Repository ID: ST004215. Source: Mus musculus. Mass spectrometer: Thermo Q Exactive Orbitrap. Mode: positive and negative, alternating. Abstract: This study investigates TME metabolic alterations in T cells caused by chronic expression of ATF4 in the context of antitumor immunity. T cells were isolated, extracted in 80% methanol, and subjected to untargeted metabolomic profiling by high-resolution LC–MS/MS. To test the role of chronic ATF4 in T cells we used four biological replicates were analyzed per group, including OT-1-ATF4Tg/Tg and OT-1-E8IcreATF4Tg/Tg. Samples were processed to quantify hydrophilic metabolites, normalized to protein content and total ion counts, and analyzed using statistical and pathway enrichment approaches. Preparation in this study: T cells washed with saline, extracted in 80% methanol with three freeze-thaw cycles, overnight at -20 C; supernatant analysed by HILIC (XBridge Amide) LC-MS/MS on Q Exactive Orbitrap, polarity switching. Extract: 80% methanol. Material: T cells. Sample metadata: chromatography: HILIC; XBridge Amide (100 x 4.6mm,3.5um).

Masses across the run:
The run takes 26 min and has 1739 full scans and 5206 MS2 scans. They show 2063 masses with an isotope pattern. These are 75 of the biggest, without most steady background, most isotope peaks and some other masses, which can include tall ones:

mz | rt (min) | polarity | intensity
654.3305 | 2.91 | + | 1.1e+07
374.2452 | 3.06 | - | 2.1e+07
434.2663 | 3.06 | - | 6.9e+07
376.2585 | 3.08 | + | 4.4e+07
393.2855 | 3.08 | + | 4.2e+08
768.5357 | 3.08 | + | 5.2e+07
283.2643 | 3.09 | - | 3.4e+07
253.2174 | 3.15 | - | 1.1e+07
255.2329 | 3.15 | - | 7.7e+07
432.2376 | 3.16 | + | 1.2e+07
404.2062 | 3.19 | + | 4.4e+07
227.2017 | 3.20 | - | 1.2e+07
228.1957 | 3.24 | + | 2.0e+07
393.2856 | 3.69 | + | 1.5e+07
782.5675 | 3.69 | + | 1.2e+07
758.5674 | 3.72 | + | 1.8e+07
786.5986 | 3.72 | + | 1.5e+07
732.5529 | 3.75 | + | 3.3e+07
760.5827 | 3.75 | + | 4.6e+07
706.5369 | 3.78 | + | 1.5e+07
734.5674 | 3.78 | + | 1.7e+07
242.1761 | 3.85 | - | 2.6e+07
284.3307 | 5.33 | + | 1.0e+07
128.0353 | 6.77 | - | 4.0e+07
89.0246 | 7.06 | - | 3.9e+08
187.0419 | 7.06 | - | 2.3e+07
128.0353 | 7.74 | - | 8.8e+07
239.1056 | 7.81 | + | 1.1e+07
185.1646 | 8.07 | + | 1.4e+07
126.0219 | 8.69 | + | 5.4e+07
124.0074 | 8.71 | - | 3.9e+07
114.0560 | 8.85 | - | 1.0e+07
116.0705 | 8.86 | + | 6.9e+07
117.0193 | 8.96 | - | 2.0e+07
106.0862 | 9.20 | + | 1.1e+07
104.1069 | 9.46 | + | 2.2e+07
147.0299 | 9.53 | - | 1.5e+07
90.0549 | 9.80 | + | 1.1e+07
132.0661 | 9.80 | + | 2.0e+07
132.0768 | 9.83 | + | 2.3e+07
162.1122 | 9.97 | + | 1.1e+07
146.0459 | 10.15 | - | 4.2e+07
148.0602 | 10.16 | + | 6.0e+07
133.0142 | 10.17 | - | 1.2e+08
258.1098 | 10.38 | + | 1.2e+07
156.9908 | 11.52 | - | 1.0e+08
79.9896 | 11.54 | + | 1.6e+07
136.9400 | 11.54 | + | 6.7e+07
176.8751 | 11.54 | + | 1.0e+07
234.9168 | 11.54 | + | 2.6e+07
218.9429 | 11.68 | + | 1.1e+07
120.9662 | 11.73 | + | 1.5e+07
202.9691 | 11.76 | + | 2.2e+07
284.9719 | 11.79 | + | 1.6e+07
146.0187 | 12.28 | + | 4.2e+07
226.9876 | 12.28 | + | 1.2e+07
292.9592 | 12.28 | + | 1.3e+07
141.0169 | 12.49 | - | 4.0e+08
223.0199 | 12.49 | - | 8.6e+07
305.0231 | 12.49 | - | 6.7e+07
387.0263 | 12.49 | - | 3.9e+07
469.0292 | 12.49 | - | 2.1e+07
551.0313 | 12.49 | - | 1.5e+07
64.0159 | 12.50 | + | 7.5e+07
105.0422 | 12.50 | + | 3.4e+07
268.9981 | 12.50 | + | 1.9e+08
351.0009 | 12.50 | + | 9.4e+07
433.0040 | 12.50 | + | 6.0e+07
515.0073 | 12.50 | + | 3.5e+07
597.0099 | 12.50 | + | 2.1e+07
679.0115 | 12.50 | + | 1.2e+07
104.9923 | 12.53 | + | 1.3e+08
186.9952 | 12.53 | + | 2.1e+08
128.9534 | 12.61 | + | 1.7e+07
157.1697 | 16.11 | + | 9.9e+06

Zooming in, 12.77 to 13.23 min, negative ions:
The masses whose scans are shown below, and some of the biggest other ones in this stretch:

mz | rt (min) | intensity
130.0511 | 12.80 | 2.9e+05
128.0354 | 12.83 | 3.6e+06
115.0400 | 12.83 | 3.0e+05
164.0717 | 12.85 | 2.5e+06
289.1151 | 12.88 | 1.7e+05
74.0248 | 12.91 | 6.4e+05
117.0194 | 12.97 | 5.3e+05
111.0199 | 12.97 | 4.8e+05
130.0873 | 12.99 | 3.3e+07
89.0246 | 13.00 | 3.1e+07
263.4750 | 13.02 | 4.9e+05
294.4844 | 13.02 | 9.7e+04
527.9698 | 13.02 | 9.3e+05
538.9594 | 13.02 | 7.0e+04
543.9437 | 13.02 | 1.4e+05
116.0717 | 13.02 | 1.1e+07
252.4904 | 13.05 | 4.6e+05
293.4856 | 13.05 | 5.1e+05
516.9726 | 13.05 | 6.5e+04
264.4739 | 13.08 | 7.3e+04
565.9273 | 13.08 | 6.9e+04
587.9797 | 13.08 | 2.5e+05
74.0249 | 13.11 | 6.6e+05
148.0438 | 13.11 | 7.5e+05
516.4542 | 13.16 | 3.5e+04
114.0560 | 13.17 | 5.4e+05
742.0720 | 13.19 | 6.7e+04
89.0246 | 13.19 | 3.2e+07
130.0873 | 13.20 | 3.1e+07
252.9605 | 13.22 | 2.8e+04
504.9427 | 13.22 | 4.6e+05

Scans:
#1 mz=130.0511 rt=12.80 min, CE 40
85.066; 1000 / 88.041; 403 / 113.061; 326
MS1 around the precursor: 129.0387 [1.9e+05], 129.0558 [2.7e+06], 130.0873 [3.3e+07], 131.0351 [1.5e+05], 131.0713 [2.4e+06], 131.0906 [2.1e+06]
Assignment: Tentative composition C5H8NO3-. The spectrum may be mixed.

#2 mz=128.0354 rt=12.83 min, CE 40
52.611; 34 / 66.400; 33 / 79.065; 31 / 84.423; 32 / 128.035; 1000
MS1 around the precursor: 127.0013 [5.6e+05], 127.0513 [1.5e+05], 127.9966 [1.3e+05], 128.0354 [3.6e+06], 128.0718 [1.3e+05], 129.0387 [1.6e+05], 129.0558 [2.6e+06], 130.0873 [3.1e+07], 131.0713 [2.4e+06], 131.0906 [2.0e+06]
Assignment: The ion is C5H6NO3-. This scan alone may not settle the call.

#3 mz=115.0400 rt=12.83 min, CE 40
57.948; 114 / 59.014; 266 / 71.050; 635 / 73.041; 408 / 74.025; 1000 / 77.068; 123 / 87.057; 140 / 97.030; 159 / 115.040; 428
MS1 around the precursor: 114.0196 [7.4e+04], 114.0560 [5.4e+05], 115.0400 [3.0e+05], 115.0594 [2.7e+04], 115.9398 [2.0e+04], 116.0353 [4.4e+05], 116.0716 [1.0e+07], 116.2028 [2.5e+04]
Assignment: The ion is C5H7O3-.

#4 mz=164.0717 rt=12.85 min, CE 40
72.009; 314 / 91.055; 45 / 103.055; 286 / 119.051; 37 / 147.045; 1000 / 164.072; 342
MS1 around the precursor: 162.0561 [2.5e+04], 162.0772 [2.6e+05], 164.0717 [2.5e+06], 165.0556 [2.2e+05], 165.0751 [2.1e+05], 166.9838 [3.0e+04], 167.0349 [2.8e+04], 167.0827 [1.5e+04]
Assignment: [M-H]- of C9H11NO2, probably Phenylalanine, NC(Cc1ccccc1)C(=O)O. Confidence 0.74.
Candidates for C9H11NO2 [M-H]-, with the chance of each:
  74% Phenylalanine, NC(Cc1ccccc1)C(=O)O
  26% not listed
Peak assignments:
  m/z 164.072 C9H10NO2- precursor
  m/z 147.045 C9H7O2-
  m/z 103.055 C8H7-
  m/z 91.055 C7H7- (piece *Cc1ccccc1)
  m/z 72.009 C2H2NO2-

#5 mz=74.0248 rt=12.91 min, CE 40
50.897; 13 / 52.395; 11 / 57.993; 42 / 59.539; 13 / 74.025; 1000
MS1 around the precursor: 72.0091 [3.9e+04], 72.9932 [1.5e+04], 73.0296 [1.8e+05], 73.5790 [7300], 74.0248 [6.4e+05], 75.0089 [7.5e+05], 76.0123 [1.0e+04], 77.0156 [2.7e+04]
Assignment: Tentatively Acetohydroxamic acid, CC(=O)NO (C2H5NO2, [M-H]-). This scan alone may not settle the call. Confidence 0.57.
Candidates for C2H5NO2 [M-H]-, with the chance of each:
  57% Acetohydroxamic acid, CC(=O)NO
  3% Glycine, NCC(=O)O
  40% not listed
Peak assignments:
  m/z 74.025 C2H4NO2- precursor
  m/z 57.993 CNO2-

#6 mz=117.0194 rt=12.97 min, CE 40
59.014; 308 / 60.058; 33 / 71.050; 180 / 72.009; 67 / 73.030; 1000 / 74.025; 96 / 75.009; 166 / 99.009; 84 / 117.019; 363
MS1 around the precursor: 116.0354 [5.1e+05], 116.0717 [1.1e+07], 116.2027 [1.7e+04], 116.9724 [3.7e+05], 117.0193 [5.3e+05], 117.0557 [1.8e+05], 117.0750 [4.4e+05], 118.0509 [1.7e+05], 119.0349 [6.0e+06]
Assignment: Tentatively Succinic acid, O=C(O)CCC(=O)O (C4H6O4, [M-H]-). Confidence 0.56. The spectrum may be mixed.
Candidates for C4H6O4 [M-H]-, with the chance of each:
  56% Succinic acid, O=C(O)CCC(=O)O
  44% not listed
Peak assignments:
  m/z 117.019 C4H5O4- precursor
  m/z 99.009 C4H3O3-
  m/z 75.009 C2H3O3-
  m/z 73.030 C3H5O2-
  m/z 59.014 C2H3O2-

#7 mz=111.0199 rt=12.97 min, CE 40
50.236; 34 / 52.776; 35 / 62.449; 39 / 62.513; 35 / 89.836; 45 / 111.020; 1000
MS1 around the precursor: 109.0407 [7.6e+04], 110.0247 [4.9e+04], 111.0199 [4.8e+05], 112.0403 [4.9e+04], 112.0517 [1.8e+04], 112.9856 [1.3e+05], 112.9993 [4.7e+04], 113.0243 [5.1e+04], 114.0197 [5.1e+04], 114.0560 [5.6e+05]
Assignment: The ion is C4H3N2O2-. This scan alone may not settle the call.

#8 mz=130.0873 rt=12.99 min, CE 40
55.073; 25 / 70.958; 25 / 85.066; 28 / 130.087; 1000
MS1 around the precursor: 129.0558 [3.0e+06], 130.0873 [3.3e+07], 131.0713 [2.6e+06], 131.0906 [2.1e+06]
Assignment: The ion is C6H12NO2-.

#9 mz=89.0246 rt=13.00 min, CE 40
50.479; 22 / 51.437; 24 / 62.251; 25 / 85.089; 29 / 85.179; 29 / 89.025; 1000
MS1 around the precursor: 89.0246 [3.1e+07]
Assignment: Tentative composition C3H5O3-. Possibly formed in the source.

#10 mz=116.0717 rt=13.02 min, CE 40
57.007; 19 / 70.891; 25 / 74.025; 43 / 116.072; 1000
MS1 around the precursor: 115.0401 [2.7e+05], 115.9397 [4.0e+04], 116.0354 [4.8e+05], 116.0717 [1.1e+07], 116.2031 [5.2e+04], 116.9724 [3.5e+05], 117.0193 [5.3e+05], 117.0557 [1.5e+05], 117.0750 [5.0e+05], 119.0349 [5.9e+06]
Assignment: The ion is C5H10NO2-.

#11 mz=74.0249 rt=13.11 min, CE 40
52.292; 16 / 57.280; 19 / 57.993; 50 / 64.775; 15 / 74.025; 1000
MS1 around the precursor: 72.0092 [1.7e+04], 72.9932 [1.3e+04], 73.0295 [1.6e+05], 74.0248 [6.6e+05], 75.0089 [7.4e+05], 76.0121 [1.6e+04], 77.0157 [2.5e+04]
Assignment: The ion is C2H4NO2-. This scan alone may not settle the call.

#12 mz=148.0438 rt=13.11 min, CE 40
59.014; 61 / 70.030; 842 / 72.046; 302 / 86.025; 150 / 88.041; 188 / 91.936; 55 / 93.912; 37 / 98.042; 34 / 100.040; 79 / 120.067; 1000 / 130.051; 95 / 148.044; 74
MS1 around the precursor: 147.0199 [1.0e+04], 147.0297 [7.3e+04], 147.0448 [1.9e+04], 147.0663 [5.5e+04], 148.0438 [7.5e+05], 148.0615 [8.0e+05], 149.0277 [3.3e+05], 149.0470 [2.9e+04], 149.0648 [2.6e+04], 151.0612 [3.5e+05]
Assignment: The ion is C5H10NO2S-. Confidence 0.94. Likely class: Carboxylic acids and derivatives. The spectrum may be mixed.
Peak assignments:
  m/z 148.044 C5H10NO2S- precursor
  m/z 100.040 C4H6NO2-
  m/z 88.041 C3H6NO2-
  m/z 86.025 C3H4NO2-
  m/z 72.046 C3H6NO-
  m/z 70.030 C3H4NO-
  m/z 59.014 C2H3O2-

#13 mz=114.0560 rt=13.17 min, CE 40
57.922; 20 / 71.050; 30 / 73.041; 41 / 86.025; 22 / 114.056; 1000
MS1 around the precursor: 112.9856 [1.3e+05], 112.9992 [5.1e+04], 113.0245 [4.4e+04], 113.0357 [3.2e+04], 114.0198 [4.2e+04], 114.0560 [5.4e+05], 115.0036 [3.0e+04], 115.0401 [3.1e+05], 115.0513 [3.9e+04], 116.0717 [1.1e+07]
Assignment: C5H8NO2-; most likely C5H9NO2 as [M-H]-. No structure assigned.

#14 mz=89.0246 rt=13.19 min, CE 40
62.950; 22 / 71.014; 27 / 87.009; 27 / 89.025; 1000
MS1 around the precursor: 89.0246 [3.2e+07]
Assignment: Tentative composition C3H5O3-. This scan alone may not settle the call.

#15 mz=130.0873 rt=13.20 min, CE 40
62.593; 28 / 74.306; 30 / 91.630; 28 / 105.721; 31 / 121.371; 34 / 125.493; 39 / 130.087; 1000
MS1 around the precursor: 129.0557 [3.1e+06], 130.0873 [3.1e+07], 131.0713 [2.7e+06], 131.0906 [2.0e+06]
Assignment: Tentative composition C6H12NO2-. This scan alone may not settle the call.

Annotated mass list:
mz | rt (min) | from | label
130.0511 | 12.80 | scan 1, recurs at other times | tentatively C5H8NO3- (the spectrum may be mixed) (perhaps background, or a peak's tail)
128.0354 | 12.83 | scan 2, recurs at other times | probably C5H6NO3- (perhaps background, or a peak's tail)
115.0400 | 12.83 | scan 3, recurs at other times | probably C5H7O3- (perhaps background, or a peak's tail)
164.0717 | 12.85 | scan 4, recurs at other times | likely Phenylalanine, C9H11NO2 [M-H]- (perhaps background, or a peak's tail)
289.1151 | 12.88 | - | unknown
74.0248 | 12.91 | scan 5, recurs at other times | tentatively Acetohydroxamic acid, C2H5NO2 [M-H]- (perhaps background, or a peak's tail)
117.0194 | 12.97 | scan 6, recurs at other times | tentatively Succinic acid, C4H6O4 [M-H]- (the spectrum may be mixed) (perhaps background, or a peak's tail)
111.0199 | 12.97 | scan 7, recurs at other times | probably C4H3N2O2- (perhaps background, or a peak's tail)
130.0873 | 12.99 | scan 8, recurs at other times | probably C6H12NO2- (perhaps background, or a peak's tail)
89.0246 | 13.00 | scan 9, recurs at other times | tentatively C3H5O3- (perhaps background, or a peak's tail)
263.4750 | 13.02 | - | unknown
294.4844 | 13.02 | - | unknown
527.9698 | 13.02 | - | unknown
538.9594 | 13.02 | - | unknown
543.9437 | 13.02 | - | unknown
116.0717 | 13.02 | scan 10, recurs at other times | probably C5H10NO2- (perhaps background, or a peak's tail)
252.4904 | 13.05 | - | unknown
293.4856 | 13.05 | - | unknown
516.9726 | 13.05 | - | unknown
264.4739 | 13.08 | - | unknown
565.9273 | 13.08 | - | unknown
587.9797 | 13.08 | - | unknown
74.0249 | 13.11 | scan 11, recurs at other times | probably C2H4NO2- (perhaps background, or a peak's tail)
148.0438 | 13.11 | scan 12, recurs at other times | C5H10NO2S- (the spectrum may be mixed) (perhaps background, or a peak's tail)
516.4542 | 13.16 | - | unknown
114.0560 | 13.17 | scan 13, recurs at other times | probably C5H9NO2 [M-H]- (perhaps background, or a peak's tail)
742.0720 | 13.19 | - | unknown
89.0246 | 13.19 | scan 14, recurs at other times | tentatively C3H5O3- (perhaps background, or a peak's tail)
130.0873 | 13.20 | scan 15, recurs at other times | tentatively C6H12NO2- (perhaps background, or a peak's tail)
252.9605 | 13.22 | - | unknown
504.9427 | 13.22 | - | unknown